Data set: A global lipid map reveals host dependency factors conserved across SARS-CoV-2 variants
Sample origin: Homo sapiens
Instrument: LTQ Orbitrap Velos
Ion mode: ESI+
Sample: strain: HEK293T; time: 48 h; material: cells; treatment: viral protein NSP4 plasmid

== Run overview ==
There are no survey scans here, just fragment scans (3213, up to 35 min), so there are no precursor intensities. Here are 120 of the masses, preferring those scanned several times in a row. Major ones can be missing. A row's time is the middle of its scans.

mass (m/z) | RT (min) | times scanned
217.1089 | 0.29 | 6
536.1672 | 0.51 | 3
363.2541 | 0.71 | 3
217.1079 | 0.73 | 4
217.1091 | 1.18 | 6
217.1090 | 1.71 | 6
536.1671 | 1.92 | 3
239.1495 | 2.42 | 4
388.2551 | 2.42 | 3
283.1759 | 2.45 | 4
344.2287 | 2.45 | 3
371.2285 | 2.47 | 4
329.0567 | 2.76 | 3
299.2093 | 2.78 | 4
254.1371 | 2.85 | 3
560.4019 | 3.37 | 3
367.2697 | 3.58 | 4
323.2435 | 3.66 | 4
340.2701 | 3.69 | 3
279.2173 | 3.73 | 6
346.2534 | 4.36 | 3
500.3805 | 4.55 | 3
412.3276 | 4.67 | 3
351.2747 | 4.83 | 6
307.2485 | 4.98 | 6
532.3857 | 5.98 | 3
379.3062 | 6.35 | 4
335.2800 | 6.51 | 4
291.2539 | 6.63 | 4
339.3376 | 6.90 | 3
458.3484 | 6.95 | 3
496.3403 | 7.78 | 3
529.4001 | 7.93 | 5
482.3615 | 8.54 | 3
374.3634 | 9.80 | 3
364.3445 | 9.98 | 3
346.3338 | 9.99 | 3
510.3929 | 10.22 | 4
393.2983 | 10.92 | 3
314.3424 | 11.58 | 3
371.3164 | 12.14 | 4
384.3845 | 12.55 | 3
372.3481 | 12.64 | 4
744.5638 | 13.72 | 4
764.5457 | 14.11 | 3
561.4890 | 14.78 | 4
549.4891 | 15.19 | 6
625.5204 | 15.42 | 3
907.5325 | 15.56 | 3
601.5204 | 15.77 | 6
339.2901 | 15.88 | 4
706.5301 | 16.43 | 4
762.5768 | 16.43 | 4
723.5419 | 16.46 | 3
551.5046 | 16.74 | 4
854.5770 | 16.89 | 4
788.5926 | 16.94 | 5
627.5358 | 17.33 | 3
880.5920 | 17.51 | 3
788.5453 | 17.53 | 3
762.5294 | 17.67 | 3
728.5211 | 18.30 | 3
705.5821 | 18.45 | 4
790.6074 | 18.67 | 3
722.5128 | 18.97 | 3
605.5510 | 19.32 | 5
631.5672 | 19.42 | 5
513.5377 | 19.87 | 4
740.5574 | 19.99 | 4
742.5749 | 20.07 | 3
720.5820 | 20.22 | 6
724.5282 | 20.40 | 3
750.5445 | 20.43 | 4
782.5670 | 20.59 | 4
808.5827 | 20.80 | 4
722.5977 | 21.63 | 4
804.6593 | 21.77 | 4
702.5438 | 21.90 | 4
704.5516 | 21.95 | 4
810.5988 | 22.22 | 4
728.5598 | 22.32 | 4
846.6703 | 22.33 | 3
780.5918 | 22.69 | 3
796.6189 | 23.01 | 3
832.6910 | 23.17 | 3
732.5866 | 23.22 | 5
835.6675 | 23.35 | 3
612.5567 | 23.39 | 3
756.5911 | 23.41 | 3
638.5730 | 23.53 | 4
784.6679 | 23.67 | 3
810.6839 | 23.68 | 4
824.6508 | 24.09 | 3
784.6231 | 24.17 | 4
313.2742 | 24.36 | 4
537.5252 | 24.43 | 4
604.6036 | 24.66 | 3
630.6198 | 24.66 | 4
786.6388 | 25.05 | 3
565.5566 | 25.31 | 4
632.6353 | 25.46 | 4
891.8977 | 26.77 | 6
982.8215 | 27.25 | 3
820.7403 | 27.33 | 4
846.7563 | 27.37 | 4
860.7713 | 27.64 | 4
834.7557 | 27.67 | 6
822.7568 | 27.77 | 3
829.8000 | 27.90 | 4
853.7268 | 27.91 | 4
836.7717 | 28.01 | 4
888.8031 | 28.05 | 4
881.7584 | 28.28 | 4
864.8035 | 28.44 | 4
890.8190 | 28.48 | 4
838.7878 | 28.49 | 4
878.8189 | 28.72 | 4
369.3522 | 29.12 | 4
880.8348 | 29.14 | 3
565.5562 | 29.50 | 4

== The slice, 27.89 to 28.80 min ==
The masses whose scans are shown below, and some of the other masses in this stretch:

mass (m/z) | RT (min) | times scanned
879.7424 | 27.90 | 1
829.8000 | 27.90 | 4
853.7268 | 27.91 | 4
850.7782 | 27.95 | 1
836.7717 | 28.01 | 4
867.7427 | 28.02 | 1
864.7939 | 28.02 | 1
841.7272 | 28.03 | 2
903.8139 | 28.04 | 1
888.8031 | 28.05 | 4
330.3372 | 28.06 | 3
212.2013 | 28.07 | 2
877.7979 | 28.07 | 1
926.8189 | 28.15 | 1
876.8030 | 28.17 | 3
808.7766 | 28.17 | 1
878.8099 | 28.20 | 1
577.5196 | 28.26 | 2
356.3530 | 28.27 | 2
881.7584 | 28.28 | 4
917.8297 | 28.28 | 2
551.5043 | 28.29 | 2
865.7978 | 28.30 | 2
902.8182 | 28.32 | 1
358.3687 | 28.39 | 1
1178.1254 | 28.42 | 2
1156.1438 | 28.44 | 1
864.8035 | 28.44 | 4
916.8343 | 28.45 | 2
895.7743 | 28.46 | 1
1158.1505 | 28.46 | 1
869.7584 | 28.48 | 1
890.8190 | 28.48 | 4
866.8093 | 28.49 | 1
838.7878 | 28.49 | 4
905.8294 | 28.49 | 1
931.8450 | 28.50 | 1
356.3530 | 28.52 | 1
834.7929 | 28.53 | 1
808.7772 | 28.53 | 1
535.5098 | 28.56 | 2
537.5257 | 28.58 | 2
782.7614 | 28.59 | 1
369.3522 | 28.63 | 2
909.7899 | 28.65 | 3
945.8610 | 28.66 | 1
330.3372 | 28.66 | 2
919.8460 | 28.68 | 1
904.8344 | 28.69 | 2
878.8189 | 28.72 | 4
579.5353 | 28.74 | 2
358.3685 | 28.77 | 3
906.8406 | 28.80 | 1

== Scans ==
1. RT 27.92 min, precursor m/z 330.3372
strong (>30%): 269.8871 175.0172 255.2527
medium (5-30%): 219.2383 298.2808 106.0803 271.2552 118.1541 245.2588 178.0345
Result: The ion is C20H44NO2+. Some main peaks are unassigned, so the spectrum may be mixed.

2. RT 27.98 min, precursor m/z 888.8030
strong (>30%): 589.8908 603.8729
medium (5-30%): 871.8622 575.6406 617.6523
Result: Ion formula probably C56H106NO6+. Some main peaks are unassigned, so the spectrum may be mixed.

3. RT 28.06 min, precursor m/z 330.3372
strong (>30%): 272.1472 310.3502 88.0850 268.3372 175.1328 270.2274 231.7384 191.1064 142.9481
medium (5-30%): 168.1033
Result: Ion formula probably C20H44NO2+. Some main peaks are unassigned, so the spectrum may be mixed.

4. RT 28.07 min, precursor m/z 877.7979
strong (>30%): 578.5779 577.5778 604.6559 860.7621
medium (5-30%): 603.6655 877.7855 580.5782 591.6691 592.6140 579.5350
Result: Ion formula probably C54H105N2O6+. A better scan would help confirm this.

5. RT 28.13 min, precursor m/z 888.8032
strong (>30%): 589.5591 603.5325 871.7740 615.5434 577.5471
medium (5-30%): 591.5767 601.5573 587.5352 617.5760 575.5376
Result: The ion is C56H106NO6+.

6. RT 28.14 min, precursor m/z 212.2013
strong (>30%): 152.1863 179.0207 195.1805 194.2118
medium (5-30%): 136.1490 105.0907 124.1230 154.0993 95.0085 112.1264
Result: Ion formula probably C13H26NO+. A better scan would help confirm this. Some main peaks are unassigned, so the spectrum may be mixed.

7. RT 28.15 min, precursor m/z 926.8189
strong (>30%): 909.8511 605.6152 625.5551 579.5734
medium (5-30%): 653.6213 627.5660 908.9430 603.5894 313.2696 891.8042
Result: The ion is C59H108NO6+.

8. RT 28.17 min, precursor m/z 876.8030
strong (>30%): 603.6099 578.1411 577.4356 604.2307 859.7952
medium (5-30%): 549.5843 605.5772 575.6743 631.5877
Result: Ion formula probably C55H106NO6+.

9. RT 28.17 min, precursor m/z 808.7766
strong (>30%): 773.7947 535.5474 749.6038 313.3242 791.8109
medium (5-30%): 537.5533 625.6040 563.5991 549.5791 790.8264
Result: Ion formula probably C51H102NO5+. Some main peaks are unassigned, so the spectrum may be mixed.

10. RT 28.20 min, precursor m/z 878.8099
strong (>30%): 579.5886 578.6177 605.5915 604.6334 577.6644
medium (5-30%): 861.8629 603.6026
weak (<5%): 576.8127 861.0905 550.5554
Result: Ion formula probably C55H106NO6+. What was isolated is the M+2 isotope of that ion.

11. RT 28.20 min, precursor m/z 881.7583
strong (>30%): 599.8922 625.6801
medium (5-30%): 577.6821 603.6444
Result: The ion is C55H102NaO6+. A better scan would help confirm this. Some main peaks are unassigned, so the spectrum may be mixed.

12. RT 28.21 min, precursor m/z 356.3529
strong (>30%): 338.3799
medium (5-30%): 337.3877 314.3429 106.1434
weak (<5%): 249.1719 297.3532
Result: The ion is C22H46NO2+. Some main peaks are unassigned, so the spectrum may be mixed.

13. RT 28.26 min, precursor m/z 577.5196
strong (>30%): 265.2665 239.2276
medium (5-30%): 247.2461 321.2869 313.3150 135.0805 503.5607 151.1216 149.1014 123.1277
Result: The ion is C37H69O4+. A better scan would help confirm this. Some main peaks are unassigned, so the spectrum may be mixed.

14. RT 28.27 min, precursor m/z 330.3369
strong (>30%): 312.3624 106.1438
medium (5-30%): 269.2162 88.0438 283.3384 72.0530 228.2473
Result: Ion formula probably C20H44NO2+. Some main peaks are unassigned, so the spectrum may be mixed.

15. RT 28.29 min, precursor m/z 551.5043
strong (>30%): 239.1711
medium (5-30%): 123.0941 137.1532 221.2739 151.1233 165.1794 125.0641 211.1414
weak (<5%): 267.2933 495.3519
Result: The ion is C35H67O4+. A better scan would help confirm this. Some main peaks are unassigned, so the spectrum may be mixed.

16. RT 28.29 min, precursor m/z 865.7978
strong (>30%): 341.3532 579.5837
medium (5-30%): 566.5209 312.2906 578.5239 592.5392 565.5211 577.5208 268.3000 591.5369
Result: Ion formula probably C53H105N2O6+. A better scan would help confirm this.
Peak assignments:
268.3000 C18H38N+
312.2906 C19H38NO2+
341.3532 C21H45N2O+
565.5211 C36H69O4+
577.5208 C37H69O4+
579.5837 C37H75N2O2+
591.5369 C38H71O4+

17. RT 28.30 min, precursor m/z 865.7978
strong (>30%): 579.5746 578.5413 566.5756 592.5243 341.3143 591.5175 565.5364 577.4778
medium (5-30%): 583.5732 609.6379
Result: Ion formula probably C53H105N2O6+. A better scan would help confirm this.
Peak assignments:
579.5746 C38H75O3+

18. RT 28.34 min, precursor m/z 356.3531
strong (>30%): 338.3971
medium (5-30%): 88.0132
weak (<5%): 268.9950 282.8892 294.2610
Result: The ion is C22H46NO2+. Some main peaks are unassigned, so the spectrum may be mixed.

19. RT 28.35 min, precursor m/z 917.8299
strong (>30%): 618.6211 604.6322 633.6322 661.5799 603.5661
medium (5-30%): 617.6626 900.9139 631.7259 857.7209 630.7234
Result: Ion formula probably C57H109N2O6+. This ion alone may not settle the call.
Peak assignments:
603.5661 C35H75N2O5+
617.6626 C43H85O+
618.6211 C41H80NO2+
633.6322 C41H81N2O2+
661.5799 C42H77O5+

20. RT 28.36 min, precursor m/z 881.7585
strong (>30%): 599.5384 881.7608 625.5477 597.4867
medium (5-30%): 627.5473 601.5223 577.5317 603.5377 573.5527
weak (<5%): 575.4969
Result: Ion C55H102NaO6+, likely [M+Na]+ of C55H102O6; structure open. A better scan would help confirm this.
Peak assignments:
577.5317 C39H70NaO+
597.4867 C37H66NaO4+
599.5384 C38H72NaO3+
601.5223 C39H69O4+
603.5377 C39H71O4+
881.7608 C55H102NaO6+ precursor

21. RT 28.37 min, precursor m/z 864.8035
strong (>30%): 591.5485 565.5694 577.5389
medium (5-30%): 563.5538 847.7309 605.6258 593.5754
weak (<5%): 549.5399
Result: Ion formula probably C54H106NO6+. A better scan would help confirm this.

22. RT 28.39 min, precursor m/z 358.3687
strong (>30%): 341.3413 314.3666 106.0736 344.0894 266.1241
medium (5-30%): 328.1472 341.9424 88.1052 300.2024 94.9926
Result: Tentatively behenic-acid, CCCCCCCCCCCCCCCCCCCCCC(=O)O or a related isomer (C22H44O2, [M+NH4]+).

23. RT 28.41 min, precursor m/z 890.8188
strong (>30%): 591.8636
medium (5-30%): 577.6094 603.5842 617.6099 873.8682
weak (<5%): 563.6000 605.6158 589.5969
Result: Ion formula probably C56H108NO6+. Some main peaks are unassigned, so the spectrum may be mixed.

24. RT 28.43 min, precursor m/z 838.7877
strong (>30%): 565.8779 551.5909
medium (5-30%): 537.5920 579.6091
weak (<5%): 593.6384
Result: Ion formula probably C52H104NO6+. Some main peaks are unassigned, so the spectrum may be mixed.

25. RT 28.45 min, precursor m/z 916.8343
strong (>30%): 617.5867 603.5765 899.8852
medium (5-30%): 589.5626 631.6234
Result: Ion formula probably C58H110NO6+.

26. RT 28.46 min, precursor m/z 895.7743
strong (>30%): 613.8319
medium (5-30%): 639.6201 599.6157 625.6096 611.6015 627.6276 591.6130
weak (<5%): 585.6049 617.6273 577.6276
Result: The ion is C56H104NaO6+. A better scan would help confirm this.

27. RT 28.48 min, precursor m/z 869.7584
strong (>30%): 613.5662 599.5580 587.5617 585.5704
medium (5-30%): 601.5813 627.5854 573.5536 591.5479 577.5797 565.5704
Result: Ion formula probably C56H101O6+. A better scan would help confirm this.

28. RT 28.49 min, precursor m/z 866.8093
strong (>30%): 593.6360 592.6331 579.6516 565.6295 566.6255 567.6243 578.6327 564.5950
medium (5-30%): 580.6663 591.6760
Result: Ion formula probably C54H106NO6+. What was isolated is the M+2 isotope of that ion.

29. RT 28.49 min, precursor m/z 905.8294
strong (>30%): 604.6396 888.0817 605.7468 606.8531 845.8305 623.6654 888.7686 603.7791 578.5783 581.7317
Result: Ion formula probably C56H109N2O6+. This ion alone may not settle the call.

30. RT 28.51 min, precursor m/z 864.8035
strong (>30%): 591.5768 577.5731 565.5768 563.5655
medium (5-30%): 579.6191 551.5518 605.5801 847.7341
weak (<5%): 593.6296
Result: The ion is C54H106NO6+. A better scan would help confirm this.

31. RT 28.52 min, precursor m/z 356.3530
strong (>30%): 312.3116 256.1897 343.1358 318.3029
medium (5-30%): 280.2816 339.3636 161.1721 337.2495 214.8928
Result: Ion formula probably C22H46NO2+. Some main peaks are unassigned, so the spectrum may be mixed.

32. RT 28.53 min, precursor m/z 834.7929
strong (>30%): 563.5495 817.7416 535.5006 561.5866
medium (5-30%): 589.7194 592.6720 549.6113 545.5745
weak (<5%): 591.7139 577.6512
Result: Ion formula probably C53H104NO5+.

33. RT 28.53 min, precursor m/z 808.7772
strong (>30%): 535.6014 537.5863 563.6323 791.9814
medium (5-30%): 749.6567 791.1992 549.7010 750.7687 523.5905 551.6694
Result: Ion formula probably C51H102NO5+.

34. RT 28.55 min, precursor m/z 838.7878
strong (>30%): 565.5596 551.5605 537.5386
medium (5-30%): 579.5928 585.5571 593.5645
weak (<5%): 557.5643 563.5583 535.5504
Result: Ion formula probably C52H104NO6+. A better scan would help confirm this.

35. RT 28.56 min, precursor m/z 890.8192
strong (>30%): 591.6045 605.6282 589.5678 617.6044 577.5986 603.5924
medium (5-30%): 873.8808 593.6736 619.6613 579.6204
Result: Ion formula probably C56H108NO6+.

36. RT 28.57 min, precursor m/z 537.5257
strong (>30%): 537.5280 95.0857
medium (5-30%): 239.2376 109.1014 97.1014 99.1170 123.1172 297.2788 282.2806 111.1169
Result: Tentative formulas, best first: C35H69O3+, score 0.77. The first would be C35H68O3 as [M+H]+. If C35H69O3+: fragments: 297.2788 C19H37O2+, 239.2376 C16H31O+, 123.1172 C9H15+, 111.1169 C8H15+, 109.1014 C8H13+, 99.1170 C7H15+, 97.1014 C7H13+, 95.0857 C7H11+. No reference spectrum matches.

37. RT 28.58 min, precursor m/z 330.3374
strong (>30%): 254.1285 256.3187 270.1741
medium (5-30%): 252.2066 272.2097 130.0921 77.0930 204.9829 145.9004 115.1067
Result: Ion formula probably C20H44NO2+. Some main peaks are unassigned, so the spectrum may be mixed.

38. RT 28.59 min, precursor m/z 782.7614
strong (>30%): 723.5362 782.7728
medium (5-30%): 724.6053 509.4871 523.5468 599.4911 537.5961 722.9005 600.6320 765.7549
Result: Ion formula probably C49H100NO5+. Some main peaks are unassigned, so the spectrum may be mixed.

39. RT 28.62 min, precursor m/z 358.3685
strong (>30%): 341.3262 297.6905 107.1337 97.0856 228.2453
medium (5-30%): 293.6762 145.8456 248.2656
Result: Ion formula probably C22H48NO2+. Some main peaks are unassigned, so the spectrum may be mixed.

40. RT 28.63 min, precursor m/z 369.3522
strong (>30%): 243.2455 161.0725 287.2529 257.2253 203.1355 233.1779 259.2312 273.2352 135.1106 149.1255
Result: The ion is C27H45+. A better scan would help confirm this. Some main peaks are unassigned, so the spectrum may be mixed.

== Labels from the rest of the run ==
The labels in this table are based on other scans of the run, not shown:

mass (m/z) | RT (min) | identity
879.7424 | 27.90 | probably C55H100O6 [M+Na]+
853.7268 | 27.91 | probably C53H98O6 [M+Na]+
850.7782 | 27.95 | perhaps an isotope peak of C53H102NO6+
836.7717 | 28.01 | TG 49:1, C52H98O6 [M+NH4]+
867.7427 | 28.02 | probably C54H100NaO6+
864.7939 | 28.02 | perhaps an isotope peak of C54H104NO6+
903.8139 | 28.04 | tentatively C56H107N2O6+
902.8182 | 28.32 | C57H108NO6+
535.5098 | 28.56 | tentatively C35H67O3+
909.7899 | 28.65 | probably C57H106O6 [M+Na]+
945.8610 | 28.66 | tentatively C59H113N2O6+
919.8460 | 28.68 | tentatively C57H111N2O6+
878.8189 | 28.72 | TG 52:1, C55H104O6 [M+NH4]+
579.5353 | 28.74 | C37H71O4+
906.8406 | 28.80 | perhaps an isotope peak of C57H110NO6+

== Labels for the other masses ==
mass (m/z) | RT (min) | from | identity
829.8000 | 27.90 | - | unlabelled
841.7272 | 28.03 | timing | probably [M+Na]+ of the molecule that gives 836.7717 (TG 49:1)
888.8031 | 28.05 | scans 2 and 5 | tentatively C56H106NO6+ (the spectrum may be mixed)
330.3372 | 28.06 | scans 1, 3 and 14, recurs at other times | probably C20H44NO2+ (the spectrum may be mixed) (perhaps background, or a peak's tail)
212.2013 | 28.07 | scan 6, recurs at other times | tentatively C13H26NO+ (the spectrum may be mixed) (perhaps background, or a peak's tail)
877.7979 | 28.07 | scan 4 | tentatively C54H105N2O6+
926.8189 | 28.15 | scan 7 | probably C59H108NO6+
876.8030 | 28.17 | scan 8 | tentatively C55H106NO6+
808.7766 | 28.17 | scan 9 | tentatively C51H102NO5+ (the spectrum may be mixed)
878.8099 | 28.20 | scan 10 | perhaps an isotope peak of C55H106NO6+
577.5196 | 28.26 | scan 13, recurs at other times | probably C37H69O4+ (the spectrum may be mixed) (perhaps background, or a peak's tail)
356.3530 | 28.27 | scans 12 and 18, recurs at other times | probably C22H46NO2+ (the spectrum may be mixed) (perhaps background, or a peak's tail)
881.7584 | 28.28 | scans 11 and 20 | probably C55H102O6 [M+Na]+
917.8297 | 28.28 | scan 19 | tentatively C57H109N2O6+
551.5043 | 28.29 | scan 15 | probably C35H67O4+ (the spectrum may be mixed)
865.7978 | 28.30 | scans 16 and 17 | tentatively C53H105N2O6+
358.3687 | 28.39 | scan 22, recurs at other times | tentatively behenic-acid or an isomer, C22H44O2 [M+NH4]+ (perhaps background, or a peak's tail)
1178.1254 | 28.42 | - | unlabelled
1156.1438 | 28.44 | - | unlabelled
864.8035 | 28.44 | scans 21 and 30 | tentatively C54H106NO6+
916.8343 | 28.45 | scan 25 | tentatively C58H110NO6+
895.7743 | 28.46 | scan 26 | probably C56H104NaO6+
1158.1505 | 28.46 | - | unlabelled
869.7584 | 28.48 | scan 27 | tentatively C56H101O6+
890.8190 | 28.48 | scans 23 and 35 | tentatively C56H108NO6+ (the spectrum may be mixed)
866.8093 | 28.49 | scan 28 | perhaps an isotope peak of C54H106NO6+
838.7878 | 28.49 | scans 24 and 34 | tentatively C52H104NO6+ (the spectrum may be mixed)
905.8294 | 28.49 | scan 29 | tentatively C56H109N2O6+
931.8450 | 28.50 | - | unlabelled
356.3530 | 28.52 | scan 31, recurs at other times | tentatively C22H46NO2+ (the spectrum may be mixed) (perhaps background, or a peak's tail)
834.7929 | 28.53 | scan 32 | tentatively C53H104NO5+
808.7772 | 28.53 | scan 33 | tentatively C51H102NO5+
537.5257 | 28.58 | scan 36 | unlabelled
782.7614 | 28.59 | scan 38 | tentatively C49H100NO5+ (the spectrum may be mixed)
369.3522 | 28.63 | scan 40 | probably C27H45+ (the spectrum may be mixed)
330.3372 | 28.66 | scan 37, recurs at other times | tentatively C20H44NO2+ (the spectrum may be mixed) (perhaps background, or a peak's tail)
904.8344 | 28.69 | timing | probably [M+NH4]+ of the molecule that gives 909.7899 (C57H106O6)
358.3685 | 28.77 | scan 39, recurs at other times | tentatively C22H48NO2+ (the spectrum may be mixed) (perhaps background, or a peak's tail)

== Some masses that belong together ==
- At 28.01 min, 2 masses probably come from one molecule, TG 49:1 (C52H98O6): 836.7717 [M+NH4]+ and 841.7272 [M+Na]+.
- At 28.65 min, 2 masses probably come from one molecule, C57H106O6: 909.7899 [M+Na]+ and 904.8344 [M+NH4]+.